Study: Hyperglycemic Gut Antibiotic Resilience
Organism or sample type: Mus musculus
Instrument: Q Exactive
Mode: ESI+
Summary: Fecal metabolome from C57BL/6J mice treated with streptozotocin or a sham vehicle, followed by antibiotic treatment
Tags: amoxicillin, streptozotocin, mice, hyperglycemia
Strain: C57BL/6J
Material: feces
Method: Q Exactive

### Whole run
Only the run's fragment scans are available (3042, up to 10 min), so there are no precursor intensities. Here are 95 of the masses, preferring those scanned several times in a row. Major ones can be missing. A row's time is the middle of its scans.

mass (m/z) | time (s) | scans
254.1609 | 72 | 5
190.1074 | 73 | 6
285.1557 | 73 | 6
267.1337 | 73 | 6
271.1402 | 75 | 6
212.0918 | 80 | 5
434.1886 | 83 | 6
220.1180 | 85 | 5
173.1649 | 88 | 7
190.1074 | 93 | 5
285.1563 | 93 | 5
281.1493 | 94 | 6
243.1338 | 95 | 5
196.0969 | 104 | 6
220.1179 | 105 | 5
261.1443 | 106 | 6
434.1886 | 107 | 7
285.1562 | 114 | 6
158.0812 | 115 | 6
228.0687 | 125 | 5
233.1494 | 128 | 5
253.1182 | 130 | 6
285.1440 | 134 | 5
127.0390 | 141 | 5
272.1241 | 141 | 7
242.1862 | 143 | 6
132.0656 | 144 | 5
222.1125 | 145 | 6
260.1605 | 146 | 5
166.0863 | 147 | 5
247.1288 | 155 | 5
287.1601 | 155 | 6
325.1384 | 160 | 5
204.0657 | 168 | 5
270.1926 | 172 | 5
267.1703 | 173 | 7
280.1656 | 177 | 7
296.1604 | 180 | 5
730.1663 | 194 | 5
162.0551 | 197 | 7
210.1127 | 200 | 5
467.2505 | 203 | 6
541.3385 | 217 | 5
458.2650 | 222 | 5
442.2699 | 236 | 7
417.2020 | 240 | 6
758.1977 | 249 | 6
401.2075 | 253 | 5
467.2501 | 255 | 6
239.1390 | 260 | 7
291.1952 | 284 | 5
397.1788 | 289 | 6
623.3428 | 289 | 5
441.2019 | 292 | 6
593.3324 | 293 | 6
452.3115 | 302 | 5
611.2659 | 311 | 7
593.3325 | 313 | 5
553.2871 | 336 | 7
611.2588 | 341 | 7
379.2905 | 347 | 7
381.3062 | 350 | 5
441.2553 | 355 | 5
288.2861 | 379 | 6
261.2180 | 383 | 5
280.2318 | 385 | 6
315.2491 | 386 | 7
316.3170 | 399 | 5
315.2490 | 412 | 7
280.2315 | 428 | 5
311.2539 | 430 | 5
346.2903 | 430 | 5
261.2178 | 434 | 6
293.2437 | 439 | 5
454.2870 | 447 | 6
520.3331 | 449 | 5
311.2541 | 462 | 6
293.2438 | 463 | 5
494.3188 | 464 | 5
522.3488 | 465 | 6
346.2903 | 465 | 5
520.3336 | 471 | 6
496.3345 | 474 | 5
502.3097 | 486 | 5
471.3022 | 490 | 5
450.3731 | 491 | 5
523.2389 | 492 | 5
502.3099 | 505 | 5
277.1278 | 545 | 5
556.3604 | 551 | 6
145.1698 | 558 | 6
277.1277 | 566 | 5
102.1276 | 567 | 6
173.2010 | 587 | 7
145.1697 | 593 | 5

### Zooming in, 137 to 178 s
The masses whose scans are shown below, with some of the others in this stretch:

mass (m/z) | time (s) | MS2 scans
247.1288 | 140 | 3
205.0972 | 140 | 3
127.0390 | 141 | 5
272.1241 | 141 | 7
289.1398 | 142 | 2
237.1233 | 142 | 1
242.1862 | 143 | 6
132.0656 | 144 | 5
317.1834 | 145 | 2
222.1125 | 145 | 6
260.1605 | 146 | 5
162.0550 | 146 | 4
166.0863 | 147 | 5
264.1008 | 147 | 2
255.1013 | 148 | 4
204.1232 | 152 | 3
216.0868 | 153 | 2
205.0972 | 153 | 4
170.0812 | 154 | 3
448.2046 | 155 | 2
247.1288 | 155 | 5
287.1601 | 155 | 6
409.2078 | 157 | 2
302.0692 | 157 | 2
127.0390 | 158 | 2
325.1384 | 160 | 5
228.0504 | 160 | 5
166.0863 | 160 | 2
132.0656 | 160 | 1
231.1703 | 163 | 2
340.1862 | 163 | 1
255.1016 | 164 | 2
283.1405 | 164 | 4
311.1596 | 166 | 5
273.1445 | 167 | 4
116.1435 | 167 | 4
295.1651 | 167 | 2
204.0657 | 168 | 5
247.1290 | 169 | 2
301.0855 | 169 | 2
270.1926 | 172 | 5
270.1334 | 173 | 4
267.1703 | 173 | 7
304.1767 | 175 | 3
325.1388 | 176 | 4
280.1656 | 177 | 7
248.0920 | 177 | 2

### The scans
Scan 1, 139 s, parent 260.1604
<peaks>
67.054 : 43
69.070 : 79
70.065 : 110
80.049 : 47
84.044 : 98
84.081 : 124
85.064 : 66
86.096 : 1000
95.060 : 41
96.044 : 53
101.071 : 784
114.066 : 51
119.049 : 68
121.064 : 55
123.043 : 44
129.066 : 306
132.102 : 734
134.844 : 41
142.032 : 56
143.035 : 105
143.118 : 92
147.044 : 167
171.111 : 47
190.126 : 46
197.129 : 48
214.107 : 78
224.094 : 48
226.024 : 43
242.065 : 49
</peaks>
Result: Likely formula C11H21N3O4 ([M+H]+, ion C11H22N3O4+). Confidence 0.95. Class: Carboxylic acids and derivatives.
Assigned peaks:
214.107 C10H16NO4+
197.129 C10H17N2O2+
143.118 C7H15N2O+
132.102 C6H14NO2+
129.066 C5H9N2O2+
123.043 C7H7O2+
121.064 C8H9O+
119.049 C8H7O+
114.066 C4H8N3O+
101.071 C4H9N2O+
96.044 C5H6NO+
95.060 C5H7N2+
86.096 C5H12N+
85.064 C5H9O+
84.081 C5H10N+
84.044 C4H6NO+
80.049 C5H6N+
70.065 C4H8N+
69.070 C5H9+
67.054 C5H7+

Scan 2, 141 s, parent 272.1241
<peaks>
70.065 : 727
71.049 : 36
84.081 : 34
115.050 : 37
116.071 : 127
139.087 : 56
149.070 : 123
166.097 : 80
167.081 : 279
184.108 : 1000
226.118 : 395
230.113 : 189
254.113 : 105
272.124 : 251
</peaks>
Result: The ion is C11H18N3O5+. Confidence 1.00. Class: Carboxylic acids and derivatives.
Assigned peaks:
272.124 C11H18N3O5+ precursor
254.113 C11H16N3O4+
230.113 C9H16N3O4+
226.118 C10H16N3O3+
184.108 C8H14N3O2+
167.081 C8H11N2O2+
166.097 C8H12N3O+
149.070 C8H9N2O+
139.087 C7H11N2O+
116.071 C5H10NO2+
70.065 C4H8N+

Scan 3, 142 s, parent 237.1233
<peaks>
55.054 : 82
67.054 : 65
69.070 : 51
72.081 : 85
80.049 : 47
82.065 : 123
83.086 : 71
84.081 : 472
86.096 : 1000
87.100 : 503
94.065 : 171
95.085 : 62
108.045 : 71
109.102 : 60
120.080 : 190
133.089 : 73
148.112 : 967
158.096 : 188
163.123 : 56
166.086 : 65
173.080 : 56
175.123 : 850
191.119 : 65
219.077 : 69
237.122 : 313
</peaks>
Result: The ion is C12H17N2O3+. Confidence 0.99.
Assigned peaks:
237.122 C12H17N2O3+ precursor
175.123 C11H15N2+
166.086 C9H12NO2+
163.123 C10H15N2+
158.096 C11H12N+
148.112 C10H14N+
120.080 C8H10N+
109.102 C8H13+
108.045 C6H6NO+
95.085 C7H11+
94.065 C6H8N+
86.096 C5H12N+
84.081 C5H10N+
83.086 C6H11+
82.065 C5H8N+
80.049 C5H6N+
72.081 C4H10N+
69.070 C5H9+
67.054 C5H7+
55.054 C4H7+

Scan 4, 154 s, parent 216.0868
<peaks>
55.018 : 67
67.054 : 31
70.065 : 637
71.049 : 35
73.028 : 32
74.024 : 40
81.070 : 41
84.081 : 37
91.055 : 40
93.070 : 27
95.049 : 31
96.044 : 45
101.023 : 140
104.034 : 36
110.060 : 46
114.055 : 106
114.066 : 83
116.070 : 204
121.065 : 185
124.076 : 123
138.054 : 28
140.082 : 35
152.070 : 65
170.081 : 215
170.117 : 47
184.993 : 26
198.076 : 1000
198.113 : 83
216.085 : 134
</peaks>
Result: Likely Succinyl-L-proline, O=C(O)CCC(=O)N1CCCC1C(=O)O (C9H13NO5, [M+H]+). Confidence 0.76. Class: Carboxylic acids and derivatives.
Candidates for C9H13NO5 [M+H]+, with the chance of each:
0.76 Succinyl-L-proline, O=C(O)CCC(=O)N1CCCC1C(=O)O
0.24 not listed
Assigned peaks:
216.085 C9H14NO5+ precursor
198.076 C9H12NO4+
170.081 C8H12NO3+
152.070 C8H10NO2+
124.076 C7H10NO+
121.065 C8H9O+
116.070 C5H10NO2+ from *N1CCCC1C(=O)O
114.055 C5H8NO2+ from *N1CCCC1C(=O)O
110.060 C6H8NO+
101.023 C4H5O3+ from *C(=O)CCC(=O)O
96.044 C5H6NO+
91.055 C7H7+
81.070 C6H9+
70.065 C4H8N+ pyrrolinium (proline/pyrrolidine immonium)
55.018 C3H3O+

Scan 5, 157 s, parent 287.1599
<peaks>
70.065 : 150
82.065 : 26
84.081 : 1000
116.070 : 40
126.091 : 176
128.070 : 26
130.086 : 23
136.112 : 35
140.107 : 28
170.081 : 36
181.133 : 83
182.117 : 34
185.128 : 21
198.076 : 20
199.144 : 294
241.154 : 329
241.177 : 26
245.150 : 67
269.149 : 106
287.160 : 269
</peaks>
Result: Likely formula C13H22N2O5 ([M+H]+, ion C13H23N2O5+). Confidence 0.97. Class: Carboxylic acids and derivatives.
Candidates for C13H22N2O5 [M+H]+, with the chance of each:
0.19 CC(=O)NC(CCCCN1CCCC1C(=O)O)C(=O)O (in silico)
0.81 not listed
Assigned peaks:
287.160 C13H23N2O5+ precursor
269.149 C13H21N2O4+
245.150 C11H21N2O4+
241.154 C12H21N2O3+
199.144 C10H19N2O2+
181.133 C10H17N2O+
126.091 C7H12NO+
84.081 C5H10N+
70.065 C4H8N+

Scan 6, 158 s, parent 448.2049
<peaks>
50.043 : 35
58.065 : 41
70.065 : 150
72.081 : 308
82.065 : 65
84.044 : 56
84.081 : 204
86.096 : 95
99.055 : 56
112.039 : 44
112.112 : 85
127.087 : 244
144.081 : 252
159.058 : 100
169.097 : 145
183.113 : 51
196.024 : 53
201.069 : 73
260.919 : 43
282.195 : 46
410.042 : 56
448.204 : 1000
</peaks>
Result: By mass alone: 144.081 C10H10N+, 127.087 C6H11N2O+, 112.112 C7H14N+, 112.039 C5H6NO2+, 99.055 C4H7N2O+, 86.096 C5H12N+, 84.081 C5H10N+, 84.044 C4H6NO+, 82.065 C5H8N+, 72.081 C4H10N+, 70.065 C4H8N+, 58.065 C3H8N+. Often a marker: 86.096 (leucine or isoleucine immonium), 84.081 (lysine or pipecolate immonium), 84.044 (glutamate or glutamine fragment); isomers are possible. Tentative formulas, best first: C26H30N3O2S+ 0.24. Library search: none.

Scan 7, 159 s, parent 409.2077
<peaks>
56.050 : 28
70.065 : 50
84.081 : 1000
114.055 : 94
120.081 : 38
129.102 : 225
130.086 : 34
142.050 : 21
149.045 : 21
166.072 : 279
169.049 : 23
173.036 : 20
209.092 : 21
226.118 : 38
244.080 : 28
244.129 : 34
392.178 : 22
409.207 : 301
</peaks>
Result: Likely formula C19H28N4O6 ([M+H]+, ion C19H29N4O6+). This scan alone may not settle the call. Confidence 0.90.
Candidates for C19H28N4O6 [M+H]+, with the chance of each:
0.44 Lys-Asp-Phe, NCCCCC(N)C(=O)NC(CC(=O)O)C(=O)NC(Cc1ccccc1)C(=O)O
0.56 not listed
Assigned peaks:
409.207 C19H29N4O6+ precursor
129.102 C6H13N2O+
114.055 C5H8NO2+
84.081 C5H10N+
70.065 C4H8N+

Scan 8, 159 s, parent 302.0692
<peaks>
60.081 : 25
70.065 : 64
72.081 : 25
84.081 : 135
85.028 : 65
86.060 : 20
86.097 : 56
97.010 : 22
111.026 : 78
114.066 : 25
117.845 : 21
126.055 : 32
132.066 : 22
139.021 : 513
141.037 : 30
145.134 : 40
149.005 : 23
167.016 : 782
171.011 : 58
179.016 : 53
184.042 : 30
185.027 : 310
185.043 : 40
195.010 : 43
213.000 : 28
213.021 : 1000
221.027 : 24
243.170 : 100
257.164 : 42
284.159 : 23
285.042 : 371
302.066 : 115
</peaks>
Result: The ion is best explained as C12H16NO6S+.
Assigned peaks:
302.066 C12H16NO6S+ precursor
285.042 C12H13O6S+
213.021 C9H9O4S+
195.010 C9H7O3S+
185.027 C8H9O3S+
179.016 C9H7O2S+
171.011 C7H7O3S+
167.016 C8H7O2S+
139.021 C7H7OS+
111.026 C6H7S+
85.028 C4H5O2+

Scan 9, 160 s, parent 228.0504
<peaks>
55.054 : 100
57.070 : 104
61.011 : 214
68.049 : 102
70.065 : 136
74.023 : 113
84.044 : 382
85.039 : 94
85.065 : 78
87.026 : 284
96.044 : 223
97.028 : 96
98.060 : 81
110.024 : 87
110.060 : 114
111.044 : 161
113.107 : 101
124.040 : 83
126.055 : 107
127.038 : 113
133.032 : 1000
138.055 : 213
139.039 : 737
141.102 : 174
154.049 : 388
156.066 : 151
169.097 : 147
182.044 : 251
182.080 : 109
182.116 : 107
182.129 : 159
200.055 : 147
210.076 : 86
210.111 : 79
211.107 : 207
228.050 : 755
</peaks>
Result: The ion is C9H10NO6+. This scan alone may not settle the call. Confidence 0.97.
Assigned peaks:
228.050 C9H10NO6+ precursor
200.055 C8H10NO5+
182.044 C8H8NO4+
156.066 C7H10NO3+
154.049 C7H8NO3+
139.039 C7H7O3+
138.055 C7H8NO2+
127.038 C6H7O3+
126.055 C6H8NO2+
124.040 C6H6NO2+
111.044 C6H7O2+
110.060 C6H8NO+
110.024 C5H4NO2+
98.060 C5H8NO+
97.028 C5H5O2+
96.044 C5H6NO+
84.044 C4H6NO+
74.023 C2H4NO2+
68.049 C4H6N+
55.054 C4H7+

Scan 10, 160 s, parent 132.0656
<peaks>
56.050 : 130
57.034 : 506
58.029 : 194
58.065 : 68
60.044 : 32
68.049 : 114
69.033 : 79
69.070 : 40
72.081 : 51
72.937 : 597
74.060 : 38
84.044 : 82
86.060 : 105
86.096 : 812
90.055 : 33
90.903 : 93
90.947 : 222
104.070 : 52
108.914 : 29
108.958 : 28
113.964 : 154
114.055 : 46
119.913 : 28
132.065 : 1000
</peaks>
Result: Likely formula C5H9NO3 ([M+H]+, ion C5H10NO3+).

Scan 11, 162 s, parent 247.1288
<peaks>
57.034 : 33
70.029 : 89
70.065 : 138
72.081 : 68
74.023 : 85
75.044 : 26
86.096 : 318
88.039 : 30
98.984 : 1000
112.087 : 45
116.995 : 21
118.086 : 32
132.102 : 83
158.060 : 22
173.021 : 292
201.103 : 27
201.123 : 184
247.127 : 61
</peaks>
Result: The ion is C10H19N2O5+. This scan alone may not settle the call. Some main peaks are unassigned, so the spectrum may be mixed.

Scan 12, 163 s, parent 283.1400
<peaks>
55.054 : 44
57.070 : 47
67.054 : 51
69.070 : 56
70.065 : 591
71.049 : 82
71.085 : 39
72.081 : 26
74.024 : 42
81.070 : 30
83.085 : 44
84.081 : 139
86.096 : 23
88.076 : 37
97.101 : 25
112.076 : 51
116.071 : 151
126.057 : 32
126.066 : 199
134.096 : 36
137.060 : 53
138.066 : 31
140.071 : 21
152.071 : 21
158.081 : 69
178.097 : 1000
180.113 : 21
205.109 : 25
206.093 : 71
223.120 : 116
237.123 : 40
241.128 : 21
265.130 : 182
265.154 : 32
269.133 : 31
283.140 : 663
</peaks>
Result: Likely formula C12H18N4O4 ([M+H]+, ion C12H19N4O4+). Confidence 0.83. Class: Carboxylic acids and derivatives.
Candidates for C12H18N4O4 [M+H]+, with the chance of each:
0.17 CC(=O)NC(CCCNc1nc(C)cc(=O)[nH]1)C(=O)O (in silico)
0.83 not listed
Assigned peaks:
283.140 C12H19N4O4+ precursor
265.130 C12H17N4O3+
206.093 C10H12N3O2+
178.097 C9H12N3O+
158.081 C7H12NO3+
137.060 C8H9O2+
126.066 C5H8N3O+
116.071 C5H10NO2+
112.076 C6H10NO+
84.081 C5H10N+
83.085 C6H11+
74.024 C2H4NO2+
71.049 C4H7O+
70.065 C4H8N+
69.070 C5H9+
67.054 C5H7+
57.070 C4H9+
55.054 C4H7+

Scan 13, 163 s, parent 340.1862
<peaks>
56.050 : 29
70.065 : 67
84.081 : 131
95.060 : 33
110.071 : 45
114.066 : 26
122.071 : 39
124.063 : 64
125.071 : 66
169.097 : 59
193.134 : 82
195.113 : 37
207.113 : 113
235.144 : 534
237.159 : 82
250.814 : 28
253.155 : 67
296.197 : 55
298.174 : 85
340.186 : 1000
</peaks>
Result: Ion formula probably C16H26N3O5+. This ion alone may not settle the call. Confidence 0.63.
Assigned peaks:
340.186 C16H26N3O5+ precursor
298.174 C14H24N3O4+
296.197 C15H26N3O3+
253.155 C13H21N2O3+
237.159 C13H21N2O2+
235.144 C13H19N2O2+
207.113 C11H15N2O2+
195.113 C10H15N2O2+
193.134 C11H17N2O+
169.097 C8H13N2O2+
125.071 C6H9N2O+
124.063 C6H8N2O+•
122.071 C6H8N3+
114.066 C4H8N3O+
110.071 C5H8N3+
95.060 C5H7N2+
84.081 C5H10N+
70.065 C4H8N+
56.050 C3H6N+

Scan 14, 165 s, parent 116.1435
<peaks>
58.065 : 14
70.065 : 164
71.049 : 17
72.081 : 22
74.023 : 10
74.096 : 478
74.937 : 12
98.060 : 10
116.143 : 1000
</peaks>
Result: Likely formula C7H17N ([M+H]+, ion C7H18N+). Confidence 0.87. Class: Organonitrogen compounds.
Assigned peaks:
116.143 C7H18N+ precursor
74.096 C4H12N+
72.081 C4H10N+

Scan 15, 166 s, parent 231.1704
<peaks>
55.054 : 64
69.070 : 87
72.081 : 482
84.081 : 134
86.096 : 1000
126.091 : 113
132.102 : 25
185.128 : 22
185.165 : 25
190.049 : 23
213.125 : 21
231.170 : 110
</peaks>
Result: [M+H]+ of C11H22N2O3; a weak lead is H-Ile-Val-OH, CCC(C)C(N)C(=O)NC(C(=O)O)C(C)C or something close to it. Confidence 0.50. Class: Carboxylic acids and derivatives.
Assigned peaks:
231.170 C11H23N2O3+ precursor
126.091 C7H12NO+
86.096 C5H12N+
84.081 C5H10N+
72.081 C4H10N+
69.070 C5H9+
55.054 C4H7+

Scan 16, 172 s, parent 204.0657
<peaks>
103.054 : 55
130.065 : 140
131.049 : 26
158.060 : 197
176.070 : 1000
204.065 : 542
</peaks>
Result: Likely formula C11H9NO3 ([M+H]+, ion C11H10NO3+). Confidence 0.99. Class: Quinolines and derivatives.
Assigned peaks:
204.065 C11H10NO3+ precursor
176.070 C10H10NO2+
158.060 C10H8NO+
130.065 C9H8N+
103.054 C8H7+

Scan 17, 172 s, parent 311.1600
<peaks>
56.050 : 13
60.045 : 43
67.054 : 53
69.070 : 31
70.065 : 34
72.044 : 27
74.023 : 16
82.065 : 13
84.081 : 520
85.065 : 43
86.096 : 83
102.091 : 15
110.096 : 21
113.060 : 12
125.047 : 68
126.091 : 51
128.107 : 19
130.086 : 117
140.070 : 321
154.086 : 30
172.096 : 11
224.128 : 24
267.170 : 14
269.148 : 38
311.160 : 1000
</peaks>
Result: Likely formula C15H22N2O5 ([M+H]+, ion C15H23N2O5+). Confidence 0.98. Class: Carboxylic acids and derivatives.
Candidates for C15H22N2O5 [M+H]+, with the chance of each:
0.07 COc1cn(CCCCC(NC(C)=O)C(=O)O)c(C)cc1=O (in silico)
0.03 CCc1c(O)c(=O)ccn1CCCCC(NC(C)=O)C(=O)O (in silico)
0.90 not listed
Assigned peaks:
311.160 C15H23N2O5+ precursor
269.148 C13H21N2O4+
224.128 C12H18NO3+
154.086 C8H12NO2+
140.070 C7H10NO2+
130.086 C6H12NO2+
126.091 C7H12NO+
125.047 C6H7NO2+•
110.096 C7H12N+
86.096 C5H12N+
85.065 C5H9O+
84.081 C5H10N+
72.044 C3H6NO+
70.065 C4H8N+
69.070 C5H9+
67.054 C5H7+
60.045 C2H6NO+

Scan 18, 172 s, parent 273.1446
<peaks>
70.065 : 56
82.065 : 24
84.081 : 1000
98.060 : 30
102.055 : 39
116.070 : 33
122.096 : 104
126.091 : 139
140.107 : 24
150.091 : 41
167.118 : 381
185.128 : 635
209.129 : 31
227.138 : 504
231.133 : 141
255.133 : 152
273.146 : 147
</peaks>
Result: Likely formula C12H20N2O5 ([M+H]+, ion C12H21N2O5+). Confidence 0.89. Class: Carboxylic acids and derivatives.
Candidates for C12H20N2O5 [M+H]+, with the chance of each:
0.50 2-acetamido-6-(4-hydroxy-2-oxopyrrolidin-1-yl)hexanoic acid, CC(=O)NC(CCCCN1CC(O)CC1=O)C(=O)O
0.50 not listed
Assigned peaks:
273.146 C12H21N2O5+ precursor
255.133 C12H19N2O4+
231.133 C10H19N2O4+
227.138 C11H19N2O3+
185.128 C9H17N2O2+
167.118 C9H15N2O+
150.091 C9H12NO+
126.091 C7H12NO+
122.096 C8H12N+
84.081 C5H10N+
70.065 C4H8N+

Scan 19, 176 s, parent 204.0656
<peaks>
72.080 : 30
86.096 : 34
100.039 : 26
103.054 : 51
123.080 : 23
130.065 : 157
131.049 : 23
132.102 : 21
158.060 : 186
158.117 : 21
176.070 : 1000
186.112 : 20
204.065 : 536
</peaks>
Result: Likely formula C11H9NO3 ([M+H]+, ion C11H10NO3+). Confidence 0.99. Class: Quinolines and derivatives.
Assigned peaks:
204.065 C11H10NO3+ precursor
176.070 C10H10NO2+
158.060 C10H8NO+
130.065 C9H8N+
103.054 C8H7+

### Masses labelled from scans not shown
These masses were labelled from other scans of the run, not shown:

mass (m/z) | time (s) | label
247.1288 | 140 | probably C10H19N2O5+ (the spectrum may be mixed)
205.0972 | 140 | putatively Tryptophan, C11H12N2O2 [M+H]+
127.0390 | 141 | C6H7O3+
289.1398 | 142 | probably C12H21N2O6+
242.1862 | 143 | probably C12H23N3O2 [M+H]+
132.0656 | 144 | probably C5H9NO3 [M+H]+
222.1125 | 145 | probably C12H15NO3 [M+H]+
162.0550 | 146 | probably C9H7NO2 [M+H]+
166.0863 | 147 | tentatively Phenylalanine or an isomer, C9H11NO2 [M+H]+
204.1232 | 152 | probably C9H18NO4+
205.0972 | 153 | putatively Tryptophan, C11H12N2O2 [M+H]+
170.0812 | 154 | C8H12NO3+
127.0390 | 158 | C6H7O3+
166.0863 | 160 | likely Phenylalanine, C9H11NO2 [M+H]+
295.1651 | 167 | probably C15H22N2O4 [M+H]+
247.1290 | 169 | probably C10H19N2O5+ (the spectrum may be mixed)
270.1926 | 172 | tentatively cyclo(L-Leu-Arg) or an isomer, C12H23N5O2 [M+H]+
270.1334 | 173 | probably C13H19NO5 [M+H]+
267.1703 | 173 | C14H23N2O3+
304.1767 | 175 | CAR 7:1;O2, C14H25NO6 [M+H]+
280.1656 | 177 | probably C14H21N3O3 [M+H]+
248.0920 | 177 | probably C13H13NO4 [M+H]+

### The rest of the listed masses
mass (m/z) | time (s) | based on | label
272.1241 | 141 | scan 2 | C11H18N3O5+
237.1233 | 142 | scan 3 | C12H17N2O3+
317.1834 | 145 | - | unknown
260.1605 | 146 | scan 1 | probably C11H21N3O4 [M+H]+
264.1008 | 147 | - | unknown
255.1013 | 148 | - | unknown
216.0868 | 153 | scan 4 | likely Succinyl-L-proline, C9H13NO5 [M+H]+
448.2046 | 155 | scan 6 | unknown
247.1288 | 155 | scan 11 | probably C10H19N2O5+ (the spectrum may be mixed)
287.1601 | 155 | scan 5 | probably C13H22N2O5 [M+H]+
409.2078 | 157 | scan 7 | probably C19H28N4O6 [M+H]+
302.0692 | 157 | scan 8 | C12H16NO6S+
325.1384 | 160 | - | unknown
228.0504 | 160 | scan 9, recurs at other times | probably C9H10NO6+ (perhaps background, or a peak's tail)
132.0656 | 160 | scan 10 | probably C5H9NO3 [M+H]+
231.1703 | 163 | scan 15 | tentatively H-Ile-Val-OH or an isomer, C11H22N2O3 [M+H]+
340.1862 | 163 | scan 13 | tentatively C16H26N3O5+
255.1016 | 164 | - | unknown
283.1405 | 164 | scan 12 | probably C12H18N4O4 [M+H]+
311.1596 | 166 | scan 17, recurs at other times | probably C15H22N2O5 [M+H]+ (perhaps background, or a peak's tail)
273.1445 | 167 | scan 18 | probably C12H20N2O5 [M+H]+
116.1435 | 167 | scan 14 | probably C7H17N [M+H]+
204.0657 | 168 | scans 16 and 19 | probably C11H9NO3 [M+H]+
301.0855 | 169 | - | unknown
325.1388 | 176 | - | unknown